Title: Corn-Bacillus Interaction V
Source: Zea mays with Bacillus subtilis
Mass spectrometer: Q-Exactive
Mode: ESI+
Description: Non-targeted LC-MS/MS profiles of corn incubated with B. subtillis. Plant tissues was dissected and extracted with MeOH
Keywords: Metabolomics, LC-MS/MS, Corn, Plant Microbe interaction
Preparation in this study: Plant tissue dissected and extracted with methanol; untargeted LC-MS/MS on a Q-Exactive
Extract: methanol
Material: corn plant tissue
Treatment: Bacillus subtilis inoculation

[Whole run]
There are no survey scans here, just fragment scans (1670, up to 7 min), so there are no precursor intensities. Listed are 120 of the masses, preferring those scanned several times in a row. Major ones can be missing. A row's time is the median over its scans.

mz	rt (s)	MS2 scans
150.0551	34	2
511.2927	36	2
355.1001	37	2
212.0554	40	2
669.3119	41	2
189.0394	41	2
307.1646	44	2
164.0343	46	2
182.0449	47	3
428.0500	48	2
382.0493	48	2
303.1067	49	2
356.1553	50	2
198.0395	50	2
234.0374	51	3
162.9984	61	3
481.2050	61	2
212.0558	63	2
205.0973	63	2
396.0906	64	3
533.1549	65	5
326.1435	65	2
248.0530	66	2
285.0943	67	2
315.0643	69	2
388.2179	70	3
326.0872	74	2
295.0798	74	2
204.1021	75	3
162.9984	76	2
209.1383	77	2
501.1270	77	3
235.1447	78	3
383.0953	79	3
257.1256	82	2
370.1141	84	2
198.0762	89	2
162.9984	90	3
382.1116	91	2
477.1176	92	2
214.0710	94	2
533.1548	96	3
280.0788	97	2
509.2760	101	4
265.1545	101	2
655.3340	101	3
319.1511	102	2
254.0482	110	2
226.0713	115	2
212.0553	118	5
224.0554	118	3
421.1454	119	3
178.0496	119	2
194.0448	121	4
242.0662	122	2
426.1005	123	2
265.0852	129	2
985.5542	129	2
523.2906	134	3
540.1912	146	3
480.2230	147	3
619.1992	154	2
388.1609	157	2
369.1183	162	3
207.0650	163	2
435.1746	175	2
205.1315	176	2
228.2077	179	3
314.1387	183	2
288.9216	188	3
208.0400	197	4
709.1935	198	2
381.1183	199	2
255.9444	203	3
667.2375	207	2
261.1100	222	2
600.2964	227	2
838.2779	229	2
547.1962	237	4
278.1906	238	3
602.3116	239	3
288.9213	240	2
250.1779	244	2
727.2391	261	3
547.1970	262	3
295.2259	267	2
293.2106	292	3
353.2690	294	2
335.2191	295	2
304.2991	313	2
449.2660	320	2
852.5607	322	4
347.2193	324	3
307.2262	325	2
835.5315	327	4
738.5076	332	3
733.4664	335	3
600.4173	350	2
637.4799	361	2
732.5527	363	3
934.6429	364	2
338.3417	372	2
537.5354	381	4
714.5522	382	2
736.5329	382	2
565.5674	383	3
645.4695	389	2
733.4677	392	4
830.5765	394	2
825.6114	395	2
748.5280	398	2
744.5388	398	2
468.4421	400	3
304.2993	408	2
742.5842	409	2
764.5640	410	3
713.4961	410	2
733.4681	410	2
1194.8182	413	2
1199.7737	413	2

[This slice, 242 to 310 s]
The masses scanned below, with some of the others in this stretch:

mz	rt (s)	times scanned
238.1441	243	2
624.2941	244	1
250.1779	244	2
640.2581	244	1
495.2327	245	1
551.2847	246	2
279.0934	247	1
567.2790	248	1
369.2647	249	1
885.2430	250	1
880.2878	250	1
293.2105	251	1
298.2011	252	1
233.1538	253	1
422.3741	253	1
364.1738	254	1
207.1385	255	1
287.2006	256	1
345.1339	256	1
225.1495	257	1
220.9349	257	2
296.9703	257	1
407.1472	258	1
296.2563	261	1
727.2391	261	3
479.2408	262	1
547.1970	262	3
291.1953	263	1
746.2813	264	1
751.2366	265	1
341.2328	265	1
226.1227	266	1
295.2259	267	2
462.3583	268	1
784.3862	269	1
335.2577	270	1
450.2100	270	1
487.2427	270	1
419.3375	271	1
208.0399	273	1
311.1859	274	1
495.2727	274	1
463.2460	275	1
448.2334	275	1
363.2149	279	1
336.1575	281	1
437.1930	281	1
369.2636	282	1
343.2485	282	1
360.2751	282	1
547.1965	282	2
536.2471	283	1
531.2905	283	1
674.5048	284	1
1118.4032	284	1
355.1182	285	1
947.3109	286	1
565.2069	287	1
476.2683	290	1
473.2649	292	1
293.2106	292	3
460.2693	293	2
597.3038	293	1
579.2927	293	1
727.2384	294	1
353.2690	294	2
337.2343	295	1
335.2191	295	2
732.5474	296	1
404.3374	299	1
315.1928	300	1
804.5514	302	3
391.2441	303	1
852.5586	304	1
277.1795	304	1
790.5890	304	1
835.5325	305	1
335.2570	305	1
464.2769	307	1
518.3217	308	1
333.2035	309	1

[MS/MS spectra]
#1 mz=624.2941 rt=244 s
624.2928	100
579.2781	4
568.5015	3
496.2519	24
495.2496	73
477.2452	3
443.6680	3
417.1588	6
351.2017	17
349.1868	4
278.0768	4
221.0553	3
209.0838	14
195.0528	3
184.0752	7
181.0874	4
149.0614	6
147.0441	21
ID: Ion formula probably C28H47N3NaO9S+. A better scan would help confirm this. (p = 0.79).
Assigned peaks:
624.2928 precursor
495.2496 C23H40N2NaO6S+
477.2452 C24H38NaO8+
417.1588 C19H29O8S+
351.2017 C16H31O8+
349.1868 C16H29O8+
278.0768 C12H12N3O5+
221.0553 C10H9N2O4+
209.0838 C8H17O4S+
147.0441 C9H7O2+

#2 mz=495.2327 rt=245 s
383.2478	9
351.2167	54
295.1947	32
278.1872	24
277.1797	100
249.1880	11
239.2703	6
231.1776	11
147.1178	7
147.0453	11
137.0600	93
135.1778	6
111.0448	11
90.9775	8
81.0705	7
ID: Fragments with one fitting formula: 137.0600 C8H9O2+, 81.0705 C6H9+. No confident formula. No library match.

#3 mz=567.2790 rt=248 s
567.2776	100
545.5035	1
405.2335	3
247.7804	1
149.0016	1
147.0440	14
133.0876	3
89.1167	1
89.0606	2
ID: Ion formula probably C27H44NaO11+. This ion alone may not settle the call. (p = 0.88).
Assigned peaks:
567.2776 precursor
147.0440 C9H7O2+
89.0606 C4H9O2+

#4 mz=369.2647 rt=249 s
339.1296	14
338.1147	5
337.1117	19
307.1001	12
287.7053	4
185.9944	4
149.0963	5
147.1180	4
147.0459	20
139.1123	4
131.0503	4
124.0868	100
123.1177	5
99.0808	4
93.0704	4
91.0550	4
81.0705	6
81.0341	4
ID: Ion formula probably C22H33N4O+. (p = 0.68).
Assigned peaks:
149.0963 C10H13O+
124.0868 C6H10N3+
123.1177 C9H15+
99.0808 C6H11O+
81.0705 C6H9+

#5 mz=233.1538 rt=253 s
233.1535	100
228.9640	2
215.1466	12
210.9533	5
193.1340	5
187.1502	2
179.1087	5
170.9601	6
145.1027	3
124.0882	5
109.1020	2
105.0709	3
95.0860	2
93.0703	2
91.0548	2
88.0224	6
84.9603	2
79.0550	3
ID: Ion formula probably C15H21O2+.

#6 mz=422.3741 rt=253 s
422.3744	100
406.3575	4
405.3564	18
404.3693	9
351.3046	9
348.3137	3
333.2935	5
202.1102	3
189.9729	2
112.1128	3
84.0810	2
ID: The ion is C25H48N3O2+. A better scan would help confirm this.

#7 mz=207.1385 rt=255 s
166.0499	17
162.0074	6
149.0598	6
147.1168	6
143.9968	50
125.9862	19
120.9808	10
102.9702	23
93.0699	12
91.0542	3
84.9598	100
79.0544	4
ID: The ion is C13H19O2+. A better scan would help confirm this. Much of the strong signal is not assigned to this ion.

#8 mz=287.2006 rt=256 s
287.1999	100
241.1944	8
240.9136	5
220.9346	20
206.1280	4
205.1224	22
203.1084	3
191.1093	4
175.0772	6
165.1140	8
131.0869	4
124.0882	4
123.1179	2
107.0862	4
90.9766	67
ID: The ion is C19H27O2+. A better scan would help confirm this.

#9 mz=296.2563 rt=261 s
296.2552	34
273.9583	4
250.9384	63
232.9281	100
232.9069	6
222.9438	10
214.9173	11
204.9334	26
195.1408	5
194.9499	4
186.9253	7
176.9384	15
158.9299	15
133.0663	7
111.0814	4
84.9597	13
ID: Likely inorganic or metal-containing ion. (p = 0.80)

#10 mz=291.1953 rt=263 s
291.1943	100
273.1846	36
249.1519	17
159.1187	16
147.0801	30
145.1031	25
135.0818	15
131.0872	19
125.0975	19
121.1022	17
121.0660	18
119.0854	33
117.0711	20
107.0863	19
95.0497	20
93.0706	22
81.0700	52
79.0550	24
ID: The ion is C18H27O3+. A better scan would help confirm this. (p = 0.98).
Assigned peaks:
291.1943 precursor
273.1846 C18H25O2+ (H2O lost)
147.0801 C10H11O+
119.0854 C9H11+
107.0863 C8H11+
95.0497 C6H7O+
93.0706 C7H9+
81.0700 C6H9+
79.0550 C6H7+

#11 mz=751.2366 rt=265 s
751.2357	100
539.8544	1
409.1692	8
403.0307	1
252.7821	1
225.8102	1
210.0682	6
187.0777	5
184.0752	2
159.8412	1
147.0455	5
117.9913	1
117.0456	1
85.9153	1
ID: The ion is C40H40NaO13+. This ion alone may not settle the call.

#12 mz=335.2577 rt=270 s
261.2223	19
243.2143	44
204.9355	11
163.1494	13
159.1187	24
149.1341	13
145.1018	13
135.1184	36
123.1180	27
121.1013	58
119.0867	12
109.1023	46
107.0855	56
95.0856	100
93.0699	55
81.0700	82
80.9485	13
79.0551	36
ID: Candidate ion formulas, none certain: C21H35O3+ 0.59. Assuming C21H35O3+: peaks explained: 261.2223 C18H29O+, 145.1018 C11H13+, 121.1013 C9H13+, 107.0855 C8H11+, 95.0856 C7H11+, 93.0699 C7H9+, 81.0700 C6H9+, 79.0551 C6H7+. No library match.

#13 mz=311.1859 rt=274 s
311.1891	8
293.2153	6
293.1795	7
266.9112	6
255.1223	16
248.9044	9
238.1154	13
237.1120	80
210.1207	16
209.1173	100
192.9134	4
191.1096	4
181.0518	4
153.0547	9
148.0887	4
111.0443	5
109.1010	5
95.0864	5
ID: Ion C17H27O5+, likely [M+H]+ of C17H26O5; structure open. (p = 0.87).
Assigned peaks:
255.1223 C13H19O5+ (C4H8 lost)
237.1120 C13H17O4+ (C4H10O lost)
209.1173 C12H17O3+
153.0547 C8H9O3+
111.0443 C6H7O2+
109.1010 C8H13+
95.0864 C7H11+

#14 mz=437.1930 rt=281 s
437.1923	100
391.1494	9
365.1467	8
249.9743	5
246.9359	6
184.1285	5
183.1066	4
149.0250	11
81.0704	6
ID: Ion formula probably C24H30NaO6+. A better scan would help confirm this.

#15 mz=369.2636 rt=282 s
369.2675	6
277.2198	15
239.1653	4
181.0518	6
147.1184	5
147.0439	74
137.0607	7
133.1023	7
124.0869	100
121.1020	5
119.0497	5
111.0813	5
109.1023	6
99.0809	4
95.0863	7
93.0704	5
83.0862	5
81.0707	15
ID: Ion formula probably C21H37O5+. This ion alone may not settle the call.

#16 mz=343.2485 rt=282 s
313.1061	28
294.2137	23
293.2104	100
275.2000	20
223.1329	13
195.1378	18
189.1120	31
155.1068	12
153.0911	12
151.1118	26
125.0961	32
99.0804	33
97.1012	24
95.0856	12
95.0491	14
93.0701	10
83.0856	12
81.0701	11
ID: Tentatively the lipid FA 18:2;O3 methyl ester (C19H34O5, [M+H]+). (p = 0.51).
Assigned peaks:
293.2104 C18H29O3+
275.2000 C18H27O2+
195.1378 C12H19O2+
189.1120 C9H17O4+
155.1068 C9H15O2+
153.0911 C9H13O2+
151.1118 C10H15O+
125.0961 C8H13O+
99.0804 C6H11O+
97.1012 C7H13+
95.0856 C7H11+
95.0491 C6H7O+
93.0701 C7H9+
83.0856 C6H11+
81.0701 C6H9+

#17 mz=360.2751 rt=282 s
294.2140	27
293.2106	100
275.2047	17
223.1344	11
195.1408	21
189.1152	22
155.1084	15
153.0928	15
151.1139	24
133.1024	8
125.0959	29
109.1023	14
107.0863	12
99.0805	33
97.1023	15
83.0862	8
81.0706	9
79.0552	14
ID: Comes out with scan 16, and the two masses fit one molecule, C19H34O5, as [M+H]+ there and [M+NH4]+ here. The ion is then C19H38NO5+.
Assigned peaks:
293.2106 C18H29O3+
189.1152 C12H15NO+•
125.0959 C8H13O+
107.0863 C8H11+
99.0805 C6H11O+
83.0862 C6H11+
81.0706 C6H9+
79.0552 C6H7+

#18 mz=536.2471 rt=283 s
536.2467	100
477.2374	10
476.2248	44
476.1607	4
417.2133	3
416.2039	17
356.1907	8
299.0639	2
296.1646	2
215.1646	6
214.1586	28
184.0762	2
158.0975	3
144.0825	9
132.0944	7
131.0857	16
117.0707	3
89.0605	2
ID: Mass differences fit C2H4O2 to 476.2248. Fragments with one fitting formula: 131.0857 C10H11+. No confident formula. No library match.

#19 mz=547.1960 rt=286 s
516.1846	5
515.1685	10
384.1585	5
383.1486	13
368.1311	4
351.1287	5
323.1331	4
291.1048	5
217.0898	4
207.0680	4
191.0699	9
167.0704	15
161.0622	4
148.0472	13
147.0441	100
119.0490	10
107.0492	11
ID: Ion C31H31O9+, likely [M+H]+ of C31H30O9; structure open. (p = 0.72).
Assigned peaks:
515.1685 C30H27O8+ (CH4O lost)
383.1486 C22H23O6+
191.0699 C11H11O3+
167.0704 C9H11O3+
147.0441 C9H7O2+
119.0490 C8H7O+
107.0492 C7H7O+

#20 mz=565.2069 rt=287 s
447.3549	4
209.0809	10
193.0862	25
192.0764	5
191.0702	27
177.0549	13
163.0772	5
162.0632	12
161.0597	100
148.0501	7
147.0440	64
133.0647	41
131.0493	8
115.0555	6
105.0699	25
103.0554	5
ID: Ion formula probably C31H33O10+. (p = 0.82).
Assigned peaks:
209.0809 C11H13O4+
193.0862 C11H13O3+
191.0702 C11H11O3+
177.0549 C10H9O3+
161.0597 C10H9O2+
147.0440 C9H7O2+
133.0647 C9H9O+
131.0493 C9H7O+
105.0699 C8H9+
Candidates, with the chance of each:
COc1cc(C(O)C(C)Oc2c(OC)cc(C=CCOC(=O)C=Cc3ccc(O)cc3)cc2OC)cc2c1OCO2 as [M+H]+ (in silico), p=8%
COc1cc(C(O)C(COC(=O)C=Cc2ccc(O)cc2)Oc2c(OC)cc(C=CCO)cc2OC)cc(OC)c1O as [M+H-H2O]+ (in silico), p=3%
something else, p=89%

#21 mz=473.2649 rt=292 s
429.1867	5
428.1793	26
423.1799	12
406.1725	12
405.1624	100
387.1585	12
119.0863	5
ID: Ion formula probably C22H43NaO7P+. This ion alone may not settle the call. Much of the strong signal is not assigned to this ion.

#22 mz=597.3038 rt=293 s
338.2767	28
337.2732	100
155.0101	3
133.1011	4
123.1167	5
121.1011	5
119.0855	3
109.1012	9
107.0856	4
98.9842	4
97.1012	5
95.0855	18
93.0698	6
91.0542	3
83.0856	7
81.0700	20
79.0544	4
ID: Tentatively the lipid LPI 18:2 (C27H49O12P, [M+H]+). (p = 0.65).
Assigned peaks:
337.2732 C21H37O3+
123.1167 C9H15+
121.1011 C9H13+
109.1012 C8H13+
107.0856 C8H11+
97.1012 C7H13+
95.0855 C7H11+
93.0698 C7H9+
83.0856 C6H11+
81.0700 C6H9+

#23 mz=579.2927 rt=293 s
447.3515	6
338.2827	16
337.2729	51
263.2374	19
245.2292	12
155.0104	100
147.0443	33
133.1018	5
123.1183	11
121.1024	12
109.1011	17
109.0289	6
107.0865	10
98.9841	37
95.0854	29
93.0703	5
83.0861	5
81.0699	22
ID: Appears at about the same time as scan 22, and together they fit one molecule, C27H49O12P, as [M+H]+ there and [M+H-H2O]+ here. So this ion is probably C27H48O11P+.
Assigned peaks:
337.2729 C21H37O3+
263.2374 C18H31O+
155.0104 C3H8O5P+
147.0443 C9H7O2+
133.1018 C10H13+
109.1011 C8H13+
109.0289 C6H5O2+
107.0865 C8H11+
98.9841 H4O4P+
95.0854 C7H11+
93.0703 C7H9+
83.0861 C6H11+
81.0699 C6H9+

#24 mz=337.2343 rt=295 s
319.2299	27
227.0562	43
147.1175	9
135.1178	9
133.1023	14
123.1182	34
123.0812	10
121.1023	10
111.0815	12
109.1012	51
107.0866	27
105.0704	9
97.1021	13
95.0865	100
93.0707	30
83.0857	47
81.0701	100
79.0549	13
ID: Fragments with one fitting formula: 109.1012 C8H13+, 105.0704 C8H9+, 83.0857 C6H11+, 81.0701 C6H9+. No confident formula. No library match.

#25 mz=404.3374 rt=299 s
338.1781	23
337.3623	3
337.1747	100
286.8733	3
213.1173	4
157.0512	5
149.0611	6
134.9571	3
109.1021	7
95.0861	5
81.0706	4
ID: Fragments with one fitting formula: 157.0512 C8H5N4+, 95.0861 C7H11+. No confident formula. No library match.

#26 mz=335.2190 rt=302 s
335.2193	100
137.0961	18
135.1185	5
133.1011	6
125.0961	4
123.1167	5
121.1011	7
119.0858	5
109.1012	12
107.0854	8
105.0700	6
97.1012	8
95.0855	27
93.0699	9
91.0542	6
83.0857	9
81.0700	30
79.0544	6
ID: Ion C18H32NaO4+, likely [M+Na]+ of C18H32O4; structure open. (p = 0.90).
Assigned peaks:
335.2193 precursor
137.0961 C9H13O+
133.1011 C10H13+
125.0961 C8H13O+
123.1167 C9H15+
121.1011 C9H13+
119.0858 C9H11+
109.1012 C8H13+
107.0854 C8H11+
105.0700 C8H9+
97.1012 C7H13+
95.0855 C7H11+
93.0699 C7H9+
91.0542 C7H7+
83.0857 C6H11+
81.0700 C6H9+
79.0544 C6H7+

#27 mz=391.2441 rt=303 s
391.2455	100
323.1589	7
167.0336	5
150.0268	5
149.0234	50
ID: Ion formula probably C21H36NaO5+. (p = 0.72).
Assigned peaks:
391.2455 precursor
167.0336 C8H7O4+
149.0234 C8H5O3+

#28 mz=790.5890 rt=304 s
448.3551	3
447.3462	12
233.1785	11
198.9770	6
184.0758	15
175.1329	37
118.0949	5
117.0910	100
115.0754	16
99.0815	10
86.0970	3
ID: [M+NH4]+ of C39H80O14, probably CC(O)COC(C)COC(C)COC(C)COC(C)COC(C)COC(C)COC(C)COC(C)COC(C)COC(C)COC(C)COC(C)CO. (p = 0.74). Class: Organooxygen compounds.
Assigned peaks:
184.0758 C12H10NO+
175.1329 C9H19O3+
117.0910 C6H13O2+
115.0754 C6H11O2+
Candidates for C39H80O14 [M+NH4]+, with the chance of each:
CC(O)COC(C)COC(C)COC(C)COC(C)COC(C)COC(C)COC(C)COC(C)COC(C)COC(C)COC(C)COC(C)CO, p=74%
something else, p=26%

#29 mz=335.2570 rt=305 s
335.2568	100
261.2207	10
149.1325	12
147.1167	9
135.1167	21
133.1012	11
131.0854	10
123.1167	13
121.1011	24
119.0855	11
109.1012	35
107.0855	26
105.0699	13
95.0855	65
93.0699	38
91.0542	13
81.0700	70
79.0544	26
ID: Ion formula probably C19H36NaO3+. This ion alone may not settle the call. (p = 0.77).
Assigned peaks:
335.2568 precursor
261.2207 C18H29O+
149.1325 C11H17+
147.1167 C11H15+
135.1167 C10H15+
133.1012 C10H13+
131.0854 C10H11+
123.1167 C9H15+
121.1011 C9H13+
119.0855 C9H11+
109.1012 C8H13+
107.0855 C8H11+
105.0699 C8H9+
95.0855 C7H11+
93.0699 C7H9+
91.0542 C7H7+
81.0700 C6H9+
79.0544 C6H7+

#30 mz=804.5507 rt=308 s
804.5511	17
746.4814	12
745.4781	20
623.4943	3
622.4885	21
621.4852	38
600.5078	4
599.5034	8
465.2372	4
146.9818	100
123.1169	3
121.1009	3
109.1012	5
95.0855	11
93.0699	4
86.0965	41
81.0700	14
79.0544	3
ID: Tentatively the lipid PC 36:4 (C44H80NO8P, [M+Na]+). (p = 0.60).
Assigned peaks:
804.5511 precursor
745.4781 C41H71NaO8P+ (C3H9N lost)
146.9818 C2H5NaO4P+
109.1012 C8H13+
95.0855 C7H11+
86.0965 C5H12N+
81.0700 C6H9+

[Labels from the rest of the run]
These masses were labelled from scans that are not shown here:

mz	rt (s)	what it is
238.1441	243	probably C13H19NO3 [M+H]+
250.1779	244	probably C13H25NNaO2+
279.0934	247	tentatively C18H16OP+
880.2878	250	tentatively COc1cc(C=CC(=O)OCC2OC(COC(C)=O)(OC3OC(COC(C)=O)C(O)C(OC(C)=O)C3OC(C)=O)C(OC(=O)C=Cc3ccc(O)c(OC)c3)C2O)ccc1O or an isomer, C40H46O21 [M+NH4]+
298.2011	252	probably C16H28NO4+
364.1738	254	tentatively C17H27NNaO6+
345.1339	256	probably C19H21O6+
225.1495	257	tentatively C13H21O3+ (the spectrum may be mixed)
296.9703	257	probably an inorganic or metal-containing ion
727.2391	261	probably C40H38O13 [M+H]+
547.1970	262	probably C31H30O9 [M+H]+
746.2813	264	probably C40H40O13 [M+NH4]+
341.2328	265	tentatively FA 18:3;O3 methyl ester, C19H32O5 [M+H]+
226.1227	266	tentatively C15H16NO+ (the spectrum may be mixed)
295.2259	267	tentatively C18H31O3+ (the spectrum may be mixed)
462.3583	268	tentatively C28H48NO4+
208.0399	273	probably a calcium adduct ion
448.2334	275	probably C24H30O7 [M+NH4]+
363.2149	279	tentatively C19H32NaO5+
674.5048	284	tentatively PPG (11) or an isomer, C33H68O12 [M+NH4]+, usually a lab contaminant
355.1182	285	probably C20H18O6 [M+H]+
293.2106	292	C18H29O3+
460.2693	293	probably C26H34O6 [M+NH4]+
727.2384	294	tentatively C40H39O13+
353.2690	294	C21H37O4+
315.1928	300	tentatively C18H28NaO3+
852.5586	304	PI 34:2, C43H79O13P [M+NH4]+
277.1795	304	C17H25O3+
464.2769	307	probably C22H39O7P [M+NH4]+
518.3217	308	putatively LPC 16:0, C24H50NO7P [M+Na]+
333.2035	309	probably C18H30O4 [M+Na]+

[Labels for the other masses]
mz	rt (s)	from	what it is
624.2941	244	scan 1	tentatively C28H47N3NaO9S+
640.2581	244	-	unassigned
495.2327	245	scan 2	unassigned
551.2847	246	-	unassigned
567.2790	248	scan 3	tentatively C27H44NaO11+
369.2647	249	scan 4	tentatively C22H33N4O+
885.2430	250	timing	probably [M+Na]+ of the molecule that gives 880.2878 (C40H46O21)
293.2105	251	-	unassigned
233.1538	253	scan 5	tentatively C15H21O2+
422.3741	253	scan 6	probably C25H48N3O2+
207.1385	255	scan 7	probably C13H19O2+ (the spectrum may be mixed)
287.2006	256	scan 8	probably C19H27O2+
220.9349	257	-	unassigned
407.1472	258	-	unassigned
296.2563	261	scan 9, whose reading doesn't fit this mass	unassigned
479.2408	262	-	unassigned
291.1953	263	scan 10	probably C18H27O3+
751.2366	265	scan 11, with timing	probably [M+Na]+ of the molecule that gives 746.2813 (C40H40O13)
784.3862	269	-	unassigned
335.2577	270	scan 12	unassigned
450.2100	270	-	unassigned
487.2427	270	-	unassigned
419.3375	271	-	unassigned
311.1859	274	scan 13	probably C17H26O5 [M+H]+
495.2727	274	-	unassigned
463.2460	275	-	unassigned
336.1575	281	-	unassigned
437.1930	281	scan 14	tentatively C24H30NaO6+
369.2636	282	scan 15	tentatively C21H37O5+
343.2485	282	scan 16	tentatively FA 18:2;O3 methyl ester, C19H34O5 [M+H]+
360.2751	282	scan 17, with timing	probably [M+NH4]+ of the molecule that gives 343.2485 (tentatively FA 18:2;O3 methyl ester)
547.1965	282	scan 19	probably C31H30O9 [M+H]+
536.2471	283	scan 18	unassigned
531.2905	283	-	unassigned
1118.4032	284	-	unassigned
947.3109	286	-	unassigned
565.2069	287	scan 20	tentatively C31H33O10+
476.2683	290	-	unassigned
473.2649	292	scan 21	tentatively C22H43NaO7P+ (the spectrum may be mixed)
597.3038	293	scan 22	tentatively LPI 18:2, C27H49O12P [M+H]+
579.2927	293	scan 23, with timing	probably [M+H-H2O]+ of the molecule that gives 597.3038 (tentatively LPI 18:2)
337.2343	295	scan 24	unassigned
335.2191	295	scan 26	probably C18H32O4 [M+Na]+
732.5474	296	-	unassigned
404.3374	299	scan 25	unassigned
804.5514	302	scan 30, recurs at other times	tentatively PC 36:4, C44H80NO8P [M+Na]+ (perhaps background, or a peak's tail)
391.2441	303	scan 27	tentatively C21H36NaO5+
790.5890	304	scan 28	likely CC(O)COC(C)COC(C)COC(C)COC(C)COC(C)COC(C)COC(C)COC(C)COC(C)COC(C)COC(C)COC(C)CO, C39H80O14 [M+NH4]+, usually a lab contaminant
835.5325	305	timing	probably [M+H]+ of the molecule that gives 852.5586 (PI 34:2)
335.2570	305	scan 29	tentatively C19H36NaO3+

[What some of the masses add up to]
- At 250 s, 2 masses probably come from one molecule, tentatively COc1cc(C=CC(=O)OCC2OC(COC(C)=O)(OC3OC(COC(C)=O)C(O)C(OC(C)=O)C3OC(C)=O)C(OC(=O)C=Cc3ccc(O)c(OC)c3)C2O)ccc1O or an isomer (C40H46O21): 880.2878 [M+NH4]+ and 885.2430 [M+Na]+.
- At 264 s, 2 masses probably come from one molecule, C40H40O13: 746.2813 [M+NH4]+ and 751.2366 [M+Na]+.
- At 282 s, 2 masses probably come from one molecule, tentatively FA 18:2;O3 methyl ester (C19H34O5): 343.2485 [M+H]+ and 360.2751 [M+NH4]+.
- At 293 s, 2 masses probably come from one molecule, tentatively LPI 18:2 (C27H49O12P): 597.3038 [M+H]+ and 579.2927 [M+H-H2O]+.
- At 304 s, 2 masses probably come from one molecule, PI 34:2 (C43H79O13P): 852.5586 [M+NH4]+ and 835.5325 [M+H]+.